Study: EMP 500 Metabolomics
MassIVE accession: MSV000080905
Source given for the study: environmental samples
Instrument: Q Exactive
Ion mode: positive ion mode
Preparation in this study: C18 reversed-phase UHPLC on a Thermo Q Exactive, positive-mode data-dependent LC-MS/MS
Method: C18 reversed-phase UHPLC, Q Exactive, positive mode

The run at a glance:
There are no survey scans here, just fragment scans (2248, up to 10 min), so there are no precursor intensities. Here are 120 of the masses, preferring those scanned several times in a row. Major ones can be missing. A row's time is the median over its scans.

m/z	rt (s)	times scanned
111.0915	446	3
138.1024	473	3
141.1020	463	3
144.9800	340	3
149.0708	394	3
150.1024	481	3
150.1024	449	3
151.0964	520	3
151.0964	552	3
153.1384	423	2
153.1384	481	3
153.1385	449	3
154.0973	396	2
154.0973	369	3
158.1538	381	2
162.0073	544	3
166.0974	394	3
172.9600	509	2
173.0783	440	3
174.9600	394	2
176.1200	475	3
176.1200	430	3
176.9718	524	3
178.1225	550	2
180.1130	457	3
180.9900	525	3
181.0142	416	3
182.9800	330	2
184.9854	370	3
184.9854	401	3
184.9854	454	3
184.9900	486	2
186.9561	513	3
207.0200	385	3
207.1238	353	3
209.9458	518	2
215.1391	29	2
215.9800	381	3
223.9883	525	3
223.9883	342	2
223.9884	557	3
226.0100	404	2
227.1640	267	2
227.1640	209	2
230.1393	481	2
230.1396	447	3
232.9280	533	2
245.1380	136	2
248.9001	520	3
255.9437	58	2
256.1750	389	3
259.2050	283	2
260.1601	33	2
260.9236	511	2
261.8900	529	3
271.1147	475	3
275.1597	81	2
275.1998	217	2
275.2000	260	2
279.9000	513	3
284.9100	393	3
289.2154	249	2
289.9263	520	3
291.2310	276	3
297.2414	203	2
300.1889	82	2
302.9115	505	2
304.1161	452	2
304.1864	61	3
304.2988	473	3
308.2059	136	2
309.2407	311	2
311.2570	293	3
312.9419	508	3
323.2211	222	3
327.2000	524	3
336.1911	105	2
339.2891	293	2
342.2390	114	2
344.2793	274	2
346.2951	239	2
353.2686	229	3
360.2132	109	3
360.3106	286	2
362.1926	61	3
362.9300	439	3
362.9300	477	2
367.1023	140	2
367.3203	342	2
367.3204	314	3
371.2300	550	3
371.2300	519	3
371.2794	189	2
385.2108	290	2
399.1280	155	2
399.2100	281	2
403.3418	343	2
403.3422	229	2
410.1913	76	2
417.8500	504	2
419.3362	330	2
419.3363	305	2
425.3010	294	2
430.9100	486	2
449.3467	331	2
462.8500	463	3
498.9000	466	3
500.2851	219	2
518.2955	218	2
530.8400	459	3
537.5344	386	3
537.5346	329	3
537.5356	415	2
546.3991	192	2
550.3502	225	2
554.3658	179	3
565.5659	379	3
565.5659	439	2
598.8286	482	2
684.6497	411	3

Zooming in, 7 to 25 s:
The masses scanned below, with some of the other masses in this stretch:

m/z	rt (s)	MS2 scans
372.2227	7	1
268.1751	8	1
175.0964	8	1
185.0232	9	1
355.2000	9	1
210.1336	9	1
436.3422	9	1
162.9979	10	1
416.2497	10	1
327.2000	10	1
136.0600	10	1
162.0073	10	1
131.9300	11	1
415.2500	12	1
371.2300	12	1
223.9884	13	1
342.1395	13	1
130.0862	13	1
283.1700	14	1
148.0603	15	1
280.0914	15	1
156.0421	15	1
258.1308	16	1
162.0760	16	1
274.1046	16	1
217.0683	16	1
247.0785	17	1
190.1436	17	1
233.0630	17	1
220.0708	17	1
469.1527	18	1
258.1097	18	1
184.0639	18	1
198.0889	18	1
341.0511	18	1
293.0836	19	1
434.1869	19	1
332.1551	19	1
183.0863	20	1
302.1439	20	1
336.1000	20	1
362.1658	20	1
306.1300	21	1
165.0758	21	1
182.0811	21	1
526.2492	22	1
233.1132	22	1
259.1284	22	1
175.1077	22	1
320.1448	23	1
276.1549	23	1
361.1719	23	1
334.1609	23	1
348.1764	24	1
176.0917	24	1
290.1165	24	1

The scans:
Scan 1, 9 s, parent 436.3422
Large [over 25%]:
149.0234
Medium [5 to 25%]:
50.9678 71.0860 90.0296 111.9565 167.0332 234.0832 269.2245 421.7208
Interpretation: Ion C26H46NO4+, likely [M+NH4]+ of C26H42O4; structure open. (p = 0.91).
Annotated peaks:
- 71.0860 C5H11+
- 149.0234 C8H5O3+
- 167.0332 C8H7O4+
Possible structures for C26H42O4 [M+NH4]+ (probability):
- Dinonyl phthalate, CCCCCCCCCOC(=O)c1ccccc1C(=O)OCCCCCCCCC 0.11
- Octyl decyl phthalate, CCCCCCCCCCOC(=O)c1ccccc1C(=O)OCCCCCCCC 0.05
- 1-O-heptyl 2-O-undecyl benzene-1,2-dicarboxylate, CCCCCCCCCCCOC(=O)c1ccccc1C(=O)OCCCCCCC 0.04
- bis(2-ethylheptyl) benzene-1,2-dicarboxylate, CCCCCC(CC)COC(=O)c1ccccc1C(=O)OCC(CC)CCCCC 0.03
- other 0.77

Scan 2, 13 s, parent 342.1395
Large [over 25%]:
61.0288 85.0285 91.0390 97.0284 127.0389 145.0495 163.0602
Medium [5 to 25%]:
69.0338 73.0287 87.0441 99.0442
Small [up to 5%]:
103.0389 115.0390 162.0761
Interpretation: Ion C12H24NO10+, likely [M+NH4]+ of C12H20O10; structure open. (p = 0.92).
Annotated peaks:
- 61.0288 C2H5O2+
- 69.0338 C4H5O+
- 73.0287 C3H5O2+
- 85.0285 C4H5O2+
- 87.0441 C4H7O2+
- 91.0390 C3H7O3+
- 97.0284 C5H5O2+
- 99.0442 C5H7O2+
- 115.0390 C5H7O3+
- 127.0389 C6H7O3+
- 145.0495 C6H9O4+
- 162.0761 C6H12NO4+
- 163.0602 C6H11O5+
Possible structures for C12H20O10 [M+NH4]+ (probability):
- bis-fructose 2',1:2,1'-dianhydride, OCC1OC2(COC3(CO2)OC(CO)C(O)C3O)C(O)C1O 0.11
- OCC1OC(O)C(O)C(O)C1OC1OC2COC(C2O)C1O 0.10
- OCC1OC2OCC3(OCC(O)C(O)C3O)OC2C(O)C1O 0.10
- OCC1OC2OC3C(OC(CO)C(O)C3O)OC2C(O)C1O 0.10
- OCC1OC2OCC3(OC(CO)C(O)C3O)OC2C(O)C1O 0.09
- other 0.50

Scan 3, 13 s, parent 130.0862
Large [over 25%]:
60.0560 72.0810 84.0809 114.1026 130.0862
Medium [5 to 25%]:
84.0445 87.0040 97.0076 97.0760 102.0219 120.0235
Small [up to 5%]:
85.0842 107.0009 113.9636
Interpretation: Ion C6H12NO2+, likely [M+H]+ of C6H11NO2; structure open. (p = 0.91).
Annotated peaks:
- 72.0810 C4H10N+ (loss of C2H2O2)
- 84.0445 C4H6NO+ (loss of C2H6O)
- 84.0809 C5H10N+ (loss of CH2O2)
- 130.0862 C6H12NO2+ precursor

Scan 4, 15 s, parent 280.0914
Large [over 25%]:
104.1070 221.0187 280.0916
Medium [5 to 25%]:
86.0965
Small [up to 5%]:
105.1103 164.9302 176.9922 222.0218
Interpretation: C8H20NO6P, seen as [M+Na]+; assigned to Glycero-3-phosphocholine, C[N+](C)(C)CCOP(=O)([O-])OCC(O)CO. (p = 0.98). Likely class: Glycerophospholipids.
Annotated peaks:
- 86.0965 C5H12N+
- 104.1070 C5H14NO+ choline
- 221.0187 C5H11NaO6P+ (piece *CCOP(=O)([O-])OCC(O)CO)
- 280.0916 C8H20NNaO6P+ precursor
Possible structures for C8H20NO6P [M+Na]+ (probability):
- Glycero-3-phosphocholine, C[N+](C)(C)CCOP(=O)([O-])OCC(O)CO 0.98
- other 0.02

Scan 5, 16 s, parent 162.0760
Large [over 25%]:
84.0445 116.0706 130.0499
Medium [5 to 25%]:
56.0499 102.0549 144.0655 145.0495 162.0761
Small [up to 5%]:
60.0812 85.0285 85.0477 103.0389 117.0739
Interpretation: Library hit: Glutamic acid gamma methyl ester; C6H11NO4; [M+H]+; COC(=O)CCC(N)C(=O)O.
Annotated peaks:
- 56.0499 C3H6N+
- 84.0445 C4H6NO+ (loss of C2H6O3)
- 85.0285 C4H5O2+ (loss of C2H7NO2)
- 102.0549 C4H8NO2+ (piece *CCC(N)C(=O)O)
- 103.0389 C4H7O3+ (loss of C2H5NO)
- 116.0706 C5H10NO2+ (loss of CH2O2)
- 130.0499 C5H8NO3+ (loss of CH4O)
- 144.0655 C6H10NO3+ (loss of H2O)
- 145.0495 C6H9O4+ (loss of NH3)
- 162.0761 C6H12NO4+ precursor

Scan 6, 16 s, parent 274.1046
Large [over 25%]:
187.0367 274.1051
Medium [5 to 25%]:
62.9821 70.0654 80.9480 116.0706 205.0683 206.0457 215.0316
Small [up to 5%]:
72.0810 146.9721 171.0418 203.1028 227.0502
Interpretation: Best ion formula, uncertain: C13H17NNaO4+. (p = 0.51).
Annotated peaks:
- 70.0654 C4H8N+
- 72.0810 C4H10N+
- 116.0706 C5H10NO2+
- 171.0418 C9H8NaO2+
- 187.0367 C9H8NaO3+ (loss of C4H9NO)
- 215.0316 C10H8NaO4+ (loss of C3H9N)
- 274.1051 C13H17NNaO4+ precursor

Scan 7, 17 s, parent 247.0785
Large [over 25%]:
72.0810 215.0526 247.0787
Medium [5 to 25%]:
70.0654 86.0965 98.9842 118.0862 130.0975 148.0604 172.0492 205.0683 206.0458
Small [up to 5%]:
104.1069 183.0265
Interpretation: Neutral losses: CH4O to 215.0526, C2H2O to 205.0683. By mass alone: 72.0810 C4H10N+, 70.0654 C4H8N+. No formula scored well. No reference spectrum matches.

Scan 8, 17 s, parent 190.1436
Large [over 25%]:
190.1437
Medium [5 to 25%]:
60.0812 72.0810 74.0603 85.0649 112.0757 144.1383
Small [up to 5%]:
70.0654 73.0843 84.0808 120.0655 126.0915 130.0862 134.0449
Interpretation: Ion formula C9H20NO3+; adduct and structure open. (p = 0.99).
Annotated peaks:
- 60.0812 C3H10N+
- 70.0654 C4H8N+
- 72.0810 C4H10N+
- 74.0603 C3H8NO+
- 84.0808 C5H10N+
- 85.0649 C5H9O+
- 112.0757 C6H10NO+
- 120.0655 C4H10NO3+ (loss of C5H10)
- 126.0915 C7H12NO+
- 130.0862 C6H12NO2+ (loss of C3H8O)
- 144.1383 C8H18NO+ (loss of CH2O2)
- 190.1437 C9H20NO3+ precursor

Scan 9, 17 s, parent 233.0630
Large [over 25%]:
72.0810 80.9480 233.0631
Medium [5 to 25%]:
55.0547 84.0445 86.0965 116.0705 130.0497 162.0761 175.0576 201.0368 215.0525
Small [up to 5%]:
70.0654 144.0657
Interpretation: Neutral losses: CH4O to 201.0368. By mass alone: 130.0497 C5H8NO3+, 84.0445 C4H6NO+, 55.0547 C4H7+. No formula scored well. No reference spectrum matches.

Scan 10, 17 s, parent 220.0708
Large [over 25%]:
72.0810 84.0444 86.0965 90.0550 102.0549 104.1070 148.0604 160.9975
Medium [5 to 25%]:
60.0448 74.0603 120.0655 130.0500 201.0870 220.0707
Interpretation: Best ion formula, uncertain: C6H16NNaO4P+. A better scan would help confirm this. (p = 0.89).
Annotated peaks:
- 60.0448 C2H6NO+
- 72.0810 C4H10N+
- 74.0603 C3H8NO+
- 84.0444 C4H6NO+
- 86.0965 C5H12N+
- 104.1070 C5H14NO+
- 160.9975 C3H7NaO4P+ (loss of C3H9N)
- 220.0707 C6H16NNaO4P+ precursor
Possible structures for C6H16NO4P [M+Na]+ (probability):
- 2-[hydroxy(methoxy)phosphoryl]oxyethyl-trimethylazanium, COP(=O)([O-])OCC[N+](C)(C)C 0.30
- [(2S)-2-hydroxy-3-phosphonopropyl]-trimethylazanium, C[N+](C)(C)CC(O)CP(=O)([O-])O 0.03
- other 0.67

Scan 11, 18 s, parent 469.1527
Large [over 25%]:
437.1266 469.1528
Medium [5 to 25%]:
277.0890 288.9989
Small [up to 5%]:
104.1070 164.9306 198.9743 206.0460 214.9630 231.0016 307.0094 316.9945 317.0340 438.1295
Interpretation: Neutral losses: CH4O to 437.1266. By mass alone: 104.1070 C5H14NO+. No formula scored well. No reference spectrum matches.

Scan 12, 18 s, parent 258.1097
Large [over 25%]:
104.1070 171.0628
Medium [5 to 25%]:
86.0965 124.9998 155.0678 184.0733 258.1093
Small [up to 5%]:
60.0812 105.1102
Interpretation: Comes out with scan 4, and the two masses fit one molecule, C8H20NO6P, as [M+Na]+ there and [M+H]+ here. Without that clue: Level 2: Glycero-3-phosphocholine | C8H21NO6P | [M]+ | C[N+](C)(C)CCOP(=O)(O)OCC(O)CO. (Lipids and lipid-like molecules > Glycerophospholipids).
Annotated peaks:
- 60.0812 C3H10N+
- 86.0965 C5H12N+
- 104.1070 C5H14NO+
- 124.9998 C2H6O4P+
- 184.0733 C5H15NO4P+ (loss of C3H6O2)
- 258.1093 C8H21NO6P+ precursor

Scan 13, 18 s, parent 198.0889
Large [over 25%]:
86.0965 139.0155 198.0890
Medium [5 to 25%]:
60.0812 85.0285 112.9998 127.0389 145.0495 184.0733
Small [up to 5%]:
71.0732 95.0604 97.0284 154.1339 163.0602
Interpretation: Best formula C6H16NO4P as [M+H]+; not identified further.
Annotated peaks:
- 60.0812 C3H10N+
- 86.0965 C5H12N+
- 112.9998 CH6O4P+ (loss of C5H11N)
- 139.0155 C3H8O4P+ (loss of C3H9N)
- 184.0733 C5H15NO4P+ (loss of CH2)
- 198.0890 C6H17NO4P+ precursor

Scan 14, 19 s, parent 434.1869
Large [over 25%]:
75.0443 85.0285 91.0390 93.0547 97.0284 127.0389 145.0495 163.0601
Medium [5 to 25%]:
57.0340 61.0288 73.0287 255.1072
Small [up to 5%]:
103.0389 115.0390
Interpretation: Ion C15H32NO13+, likely [M+NH4]+ of C15H28O13; structure open. (p = 0.99). Likely class: Glycerolipids.
Annotated peaks:
- 57.0340 C3H5O+
- 61.0288 C2H5O2+
- 73.0287 C3H5O2+
- 75.0443 C3H7O2+
- 85.0285 C4H5O2+
- 91.0390 C3H7O3+
- 93.0547 C3H9O3+
- 97.0284 C5H5O2+
- 103.0389 C4H7O3+
- 127.0389 C6H7O3+
- 145.0495 C6H9O4+
- 163.0601 C6H11O5+
- 255.1072 C9H19O8+
Possible structures for C15H28O13 [M+NH4]+ (probability):
- OCC(O)COC1OC(COC2OC(CO)C(O)C(O)C2O)C(O)C(O)C1O 0.09
- OCC1OC(OCC(O)COC2OC(CO)C(O)C(O)C2O)C(O)C(O)C1O 0.05
- 2-(D-glucopyranosyloxy)-3-hydroxypropyl D-galactopyranoside, OCC(COC1OC(CO)C(O)C(O)C1O)OC1OC(CO)C(O)C(O)C1O 0.04
- other 0.82

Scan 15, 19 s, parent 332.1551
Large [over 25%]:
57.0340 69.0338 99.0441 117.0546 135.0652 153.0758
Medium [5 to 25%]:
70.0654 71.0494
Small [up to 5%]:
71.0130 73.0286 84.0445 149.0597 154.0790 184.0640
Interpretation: Ion C11H26NO10+, likely [M+NH4]+ of C11H22O10; structure open. (p = 0.96).
Annotated peaks:
- 57.0340 C3H5O+
- 69.0338 C4H5O+
- 71.0130 C3H3O2+
- 71.0494 C4H7O+
- 99.0441 C5H7O2+
- 117.0546 C5H9O3+
- 135.0652 C5H11O4+
- 149.0597 C9H9O2+
- 153.0758 C5H13O5+

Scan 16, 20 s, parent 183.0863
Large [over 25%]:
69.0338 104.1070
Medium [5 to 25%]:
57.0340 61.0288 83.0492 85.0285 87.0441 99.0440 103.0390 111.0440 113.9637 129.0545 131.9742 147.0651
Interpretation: Ion formula C6H15O6+; adduct and structure open. (p = 1.00). Likely class: Organooxygen compounds.
Annotated peaks:
- 57.0340 C3H5O+
- 61.0288 C2H5O2+
- 69.0338 C4H5O+
- 83.0492 C5H7O+
- 85.0285 C4H5O2+
- 87.0441 C4H7O2+
- 99.0440 C5H7O2+
- 103.0390 C4H7O3+
- 111.0440 C6H7O2+
- 129.0545 C6H9O3+ (loss of 3 H2O)
- 147.0651 C6H11O4+ (loss of 2 H2O)

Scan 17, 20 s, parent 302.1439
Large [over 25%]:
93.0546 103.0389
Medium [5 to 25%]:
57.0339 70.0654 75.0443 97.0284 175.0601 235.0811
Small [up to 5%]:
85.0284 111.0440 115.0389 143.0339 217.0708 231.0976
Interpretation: Ion C10H24NO9+, likely [M+NH4]+ of C10H20O9; structure open. (p = 0.99).
Annotated peaks:
- 57.0339 C3H5O+
- 75.0443 C3H7O2+
- 93.0546 C3H9O3+
- 97.0284 C5H5O2+
- 103.0389 C4H7O3+
- 143.0339 C6H7O4+
- 175.0601 C7H11O5+
- 235.0811 C9H15O7+

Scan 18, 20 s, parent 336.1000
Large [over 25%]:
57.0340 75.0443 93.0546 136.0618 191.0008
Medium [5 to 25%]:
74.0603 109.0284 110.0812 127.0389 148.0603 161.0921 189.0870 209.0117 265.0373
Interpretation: By mass alone: 109.0284 C6H5O2+, 93.0546 C3H9O3+, 75.0443 C3H7O2+, 74.0603 C3H8NO+, 57.0340 C3H5O+. No formula scored well. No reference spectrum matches.

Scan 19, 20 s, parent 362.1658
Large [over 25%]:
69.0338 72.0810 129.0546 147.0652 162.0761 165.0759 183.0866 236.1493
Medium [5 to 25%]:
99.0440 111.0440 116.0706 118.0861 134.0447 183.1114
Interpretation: Ion formula C12H28NO11+; adduct and structure open. (p = 1.00).
Annotated peaks:
- 69.0338 C4H5O+
- 99.0440 C5H7O2+
- 111.0440 C6H7O2+
- 129.0546 C6H9O3+
- 147.0652 C6H11O4+
- 162.0761 C6H12NO4+
- 165.0759 C6H13O5+
- 183.0866 C6H15O6+
- 236.1493 C10H22NO5+

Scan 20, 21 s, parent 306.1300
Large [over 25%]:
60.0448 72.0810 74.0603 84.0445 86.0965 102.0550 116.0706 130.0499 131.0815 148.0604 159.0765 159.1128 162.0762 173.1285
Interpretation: Ion C11H20N3O7+, likely [M+H]+ of C11H19N3O7; structure open. (p = 0.99).
Annotated peaks:
- 60.0448 C2H6NO+
- 72.0810 C4H10N+
- 74.0603 C3H8NO+
- 84.0445 C4H6NO+
- 86.0965 C5H12N+
- 102.0550 C4H8NO2+
- 116.0706 C5H10NO2+
- 130.0499 C5H8NO3+
- 131.0815 C5H11N2O2+
- 148.0604 C5H10NO4+
- 159.0765 C6H11N2O3+
- 159.1128 C7H15N2O2+
- 162.0762 C6H12NO4+
- 173.1285 C8H17N2O2+

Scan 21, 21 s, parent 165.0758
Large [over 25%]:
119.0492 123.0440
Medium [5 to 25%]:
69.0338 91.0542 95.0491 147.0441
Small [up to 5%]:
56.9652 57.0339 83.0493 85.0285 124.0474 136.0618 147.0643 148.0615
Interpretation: Ion C6H13O5+, likely [M+H]+ of C6H12O5; structure open. Some main peaks are unassigned, so the spectrum may be mixed.

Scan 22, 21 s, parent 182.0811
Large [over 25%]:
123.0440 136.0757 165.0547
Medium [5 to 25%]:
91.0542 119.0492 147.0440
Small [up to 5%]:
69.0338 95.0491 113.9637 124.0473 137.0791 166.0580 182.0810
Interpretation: Tyrosine, C9H11NO3, [M+H]+, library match (level 2). SMILES NC(Cc1ccc(O)cc1)C(=O)O.
Annotated peaks:
- 91.0542 C7H7+ (loss of C2H5NO3)
- 95.0491 C6H7O+ (loss of C3H5NO2)
- 119.0492 C8H7O+ (loss of CH5NO2)
- 123.0440 C7H7O2+ (loss of C2H5NO)
- 136.0757 C8H10NO+ (loss of CH2O2)
- 147.0440 C9H7O2+ (loss of H2O + NH3)
- 165.0547 C9H9O3+ (loss of NH3)
- 182.0810 C9H12NO3+ precursor

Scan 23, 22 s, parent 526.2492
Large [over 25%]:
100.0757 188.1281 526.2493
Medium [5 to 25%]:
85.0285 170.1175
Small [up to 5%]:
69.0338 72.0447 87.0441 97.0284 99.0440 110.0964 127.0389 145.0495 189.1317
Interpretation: Best ion formula, uncertain: C22H40NO13+. (p = 0.67).
Annotated peaks:
- 85.0285 C4H5O2+
- 97.0284 C5H5O2+
- 99.0440 C5H7O2+
- 100.0757 C5H10NO+
- 170.1175 C9H16NO2+
- 188.1281 C9H18NO3+
- 526.2493 C22H40NO13+ precursor

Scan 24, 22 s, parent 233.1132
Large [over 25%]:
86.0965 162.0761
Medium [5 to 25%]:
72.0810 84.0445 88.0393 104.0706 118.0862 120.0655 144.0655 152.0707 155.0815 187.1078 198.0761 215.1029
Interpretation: Ion C9H17N2O5+, likely [M+H]+ of C9H16N2O5; structure open. (p = 0.94). Likely class: Carboxylic acids and derivatives.
Annotated peaks:
- 72.0810 C4H10N+
- 84.0445 C4H6NO+
- 86.0965 C5H12N+
- 88.0393 C3H6NO2+
- 104.0706 C4H10NO2+
- 118.0862 C5H12NO2+
- 120.0655 C4H10NO3+
- 144.0655 C6H10NO3+ (loss of C3H7NO2)
- 152.0707 C8H10NO2+
- 155.0815 C7H11N2O2+ (loss of C2H6O3)
- 162.0761 C6H12NO4+ (loss of C3H5NO)
- 187.1078 C8H15N2O3+ (loss of CH2O2)
- 198.0761 C9H12NO4+ (loss of H2O + NH3)
- 215.1029 C9H15N2O4+ (loss of H2O)
Possible structures for C9H16N2O5 [M+H]+ (probability):
- Aspartyl-Valine, CC(C)C(NC(=O)C(N)CC(=O)O)C(=O)O 0.18
- other 0.82

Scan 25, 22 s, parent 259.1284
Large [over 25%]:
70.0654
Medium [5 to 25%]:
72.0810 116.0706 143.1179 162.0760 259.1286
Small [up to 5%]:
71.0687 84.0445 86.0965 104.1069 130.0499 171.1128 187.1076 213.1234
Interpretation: Level 3: related to the [M+H]+ ion of H-Pro-Val-OH, CC(C)C(NC(=O)C1CCCN1)C(=O)O, with +CO2 (+43.9898 Da). 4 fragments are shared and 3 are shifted. So [M+H]+ of C11H18N2O5. Suggests a carboxyl group added. The formula is firmer than the structure.
Annotated peaks:
- 70.0654 C4H8N+
- 72.0810 C4H10N+
- 84.0445 C4H6NO+
- 86.0965 C5H12N+
- 116.0706 C5H10NO2+
- 143.1179 C7H15N2O+
- 162.0760 C6H12NO4+ (loss of C5H7NO)
- 187.1076 C8H15N2O3+ (loss of C3H4O2)
- 213.1234 C10H17N2O3+ (loss of CH2O2)
- 259.1286 C11H19N2O5+ precursor

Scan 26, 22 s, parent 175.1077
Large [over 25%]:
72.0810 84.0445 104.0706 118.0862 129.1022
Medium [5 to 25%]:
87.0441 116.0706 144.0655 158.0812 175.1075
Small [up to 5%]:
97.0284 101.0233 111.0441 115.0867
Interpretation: Ion C7H15N2O3+, likely [M+H]+ of C7H14N2O3; structure open. (p = 0.92). Likely class: Carboxylic acids and derivatives.
Annotated peaks:
- 72.0810 C4H10N+
- 84.0445 C4H6NO+ (loss of C3H9NO2)
- 87.0441 C4H7O2+ (loss of C3H8N2O)
- 104.0706 C4H10NO2+ (loss of C3H5NO)
- 116.0706 C5H10NO2+ (loss of C2H5NO)
- 118.0862 C5H12NO2+ (loss of C2H3NO)
- 129.1022 C6H13N2O+ (loss of CH2O2)
- 144.0655 C6H10NO3+ (loss of CH5N)
- 158.0812 C7H12NO3+ (loss of NH3)
- 175.1075 C7H15N2O3+ precursor

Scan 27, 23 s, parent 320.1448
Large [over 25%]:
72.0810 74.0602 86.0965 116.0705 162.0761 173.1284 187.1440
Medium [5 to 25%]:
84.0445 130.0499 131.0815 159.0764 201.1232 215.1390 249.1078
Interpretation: Ion C12H22N3O7+, likely [M+H]+ of C12H21N3O7; structure open. (p = 0.99).
Annotated peaks:
- 72.0810 C4H10N+
- 74.0602 C3H8NO+
- 84.0445 C4H6NO+
- 86.0965 C5H12N+
- 116.0705 C5H10NO2+
- 130.0499 C5H8NO3+
- 131.0815 C5H11N2O2+
- 159.0764 C6H11N2O3+
- 162.0761 C6H12NO4+
- 173.1284 C8H17N2O2+
- 187.1440 C9H19N2O2+
- 201.1232 C9H17N2O3+
- 215.1390 C10H19N2O3+
- 249.1078 C9H17N2O6+ (loss of C3H5NO)

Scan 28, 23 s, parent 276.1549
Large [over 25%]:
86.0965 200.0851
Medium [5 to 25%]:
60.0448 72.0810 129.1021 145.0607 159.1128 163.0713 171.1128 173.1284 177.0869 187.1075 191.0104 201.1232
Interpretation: Ion C11H22N3O5+, likely [M+H]+ of C11H21N3O5; structure open. (p = 0.99).
Annotated peaks:
- 60.0448 C2H6NO+
- 72.0810 C4H10N+
- 86.0965 C5H12N+
- 129.1021 C6H13N2O+
- 145.0607 C5H9N2O3+
- 159.1128 C7H15N2O2+
- 163.0713 C5H11N2O4+
- 171.1128 C8H15N2O2+
- 173.1284 C8H17N2O2+
- 177.0869 C6H13N2O4+ (loss of C5H9NO)
- 187.1075 C8H15N2O3+ (loss of C3H7NO2)
- 201.1232 C9H17N2O3+ (loss of C2H5NO2)

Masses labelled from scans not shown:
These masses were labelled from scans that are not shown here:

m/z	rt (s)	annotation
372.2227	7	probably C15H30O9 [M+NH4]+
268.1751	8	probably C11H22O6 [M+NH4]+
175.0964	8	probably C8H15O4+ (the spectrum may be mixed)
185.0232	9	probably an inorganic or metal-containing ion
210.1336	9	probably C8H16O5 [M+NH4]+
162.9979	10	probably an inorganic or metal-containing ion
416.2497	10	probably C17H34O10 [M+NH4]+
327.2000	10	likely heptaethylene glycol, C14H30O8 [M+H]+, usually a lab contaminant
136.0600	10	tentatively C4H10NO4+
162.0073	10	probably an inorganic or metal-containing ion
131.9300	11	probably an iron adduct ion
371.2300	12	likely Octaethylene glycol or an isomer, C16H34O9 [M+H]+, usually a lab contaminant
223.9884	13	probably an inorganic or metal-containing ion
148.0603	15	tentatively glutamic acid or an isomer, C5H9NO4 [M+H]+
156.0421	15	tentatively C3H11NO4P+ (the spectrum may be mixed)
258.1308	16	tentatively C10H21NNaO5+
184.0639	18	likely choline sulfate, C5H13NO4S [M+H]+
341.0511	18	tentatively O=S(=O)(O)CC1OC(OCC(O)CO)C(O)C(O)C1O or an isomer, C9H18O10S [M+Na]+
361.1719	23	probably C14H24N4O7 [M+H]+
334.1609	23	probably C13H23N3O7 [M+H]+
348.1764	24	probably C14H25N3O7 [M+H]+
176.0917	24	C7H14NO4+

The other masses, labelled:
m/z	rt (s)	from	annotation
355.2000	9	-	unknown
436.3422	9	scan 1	probably C26H42O4 [M+NH4]+
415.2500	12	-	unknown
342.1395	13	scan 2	probably C12H20O10 [M+NH4]+
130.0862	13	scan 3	probably C6H11NO2 [M+H]+
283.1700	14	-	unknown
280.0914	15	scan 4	Glycero-3-phosphocholine, C8H20NO6P [M+Na]+
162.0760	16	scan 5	putatively Glutamic acid gamma methyl ester, C6H11NO4 [M+H]+
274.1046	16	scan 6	tentatively C13H17NNaO4+
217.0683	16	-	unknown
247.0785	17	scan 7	unknown
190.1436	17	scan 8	C9H20NO3+
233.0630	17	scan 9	unknown
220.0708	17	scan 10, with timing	probably [M+Na]+ of the molecule that gives 198.0889 (C6H16NO4P)
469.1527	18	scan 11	unknown
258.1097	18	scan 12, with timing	putatively Glycero-3-phosphocholine, C8H21NO6P [M]+, though it may just be [M+H]+ of the molecule that gives 280.0914 (Glycero-3-phosphocholine)
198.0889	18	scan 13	probably C6H16NO4P [M+H]+
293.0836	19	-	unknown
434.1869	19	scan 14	probably C15H28O13 [M+NH4]+
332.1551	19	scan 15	probably C11H22O10 [M+NH4]+
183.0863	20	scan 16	C6H15O6+
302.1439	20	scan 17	probably C10H20O9 [M+NH4]+
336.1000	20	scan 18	unknown
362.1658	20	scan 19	C12H28NO11+
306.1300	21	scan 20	probably C11H19N3O7 [M+H]+
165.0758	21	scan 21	probably C6H12O5 [M+H]+ (the spectrum may be mixed)
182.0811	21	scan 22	putatively Tyrosine, C9H11NO3 [M+H]+
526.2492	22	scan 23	tentatively C22H40NO13+
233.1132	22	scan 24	probably C9H16N2O5 [M+H]+
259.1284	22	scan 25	probably C11H18N2O5 [M+H]+
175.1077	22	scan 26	probably C7H14N2O3 [M+H]+
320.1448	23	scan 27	probably C12H21N3O7 [M+H]+
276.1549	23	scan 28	probably C11H21N3O5 [M+H]+
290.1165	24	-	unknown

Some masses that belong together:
- At 18 s, 2 masses probably come from one molecule, C6H16NO4P: 198.0889 [M+H]+ and 220.0708 [M+Na]+.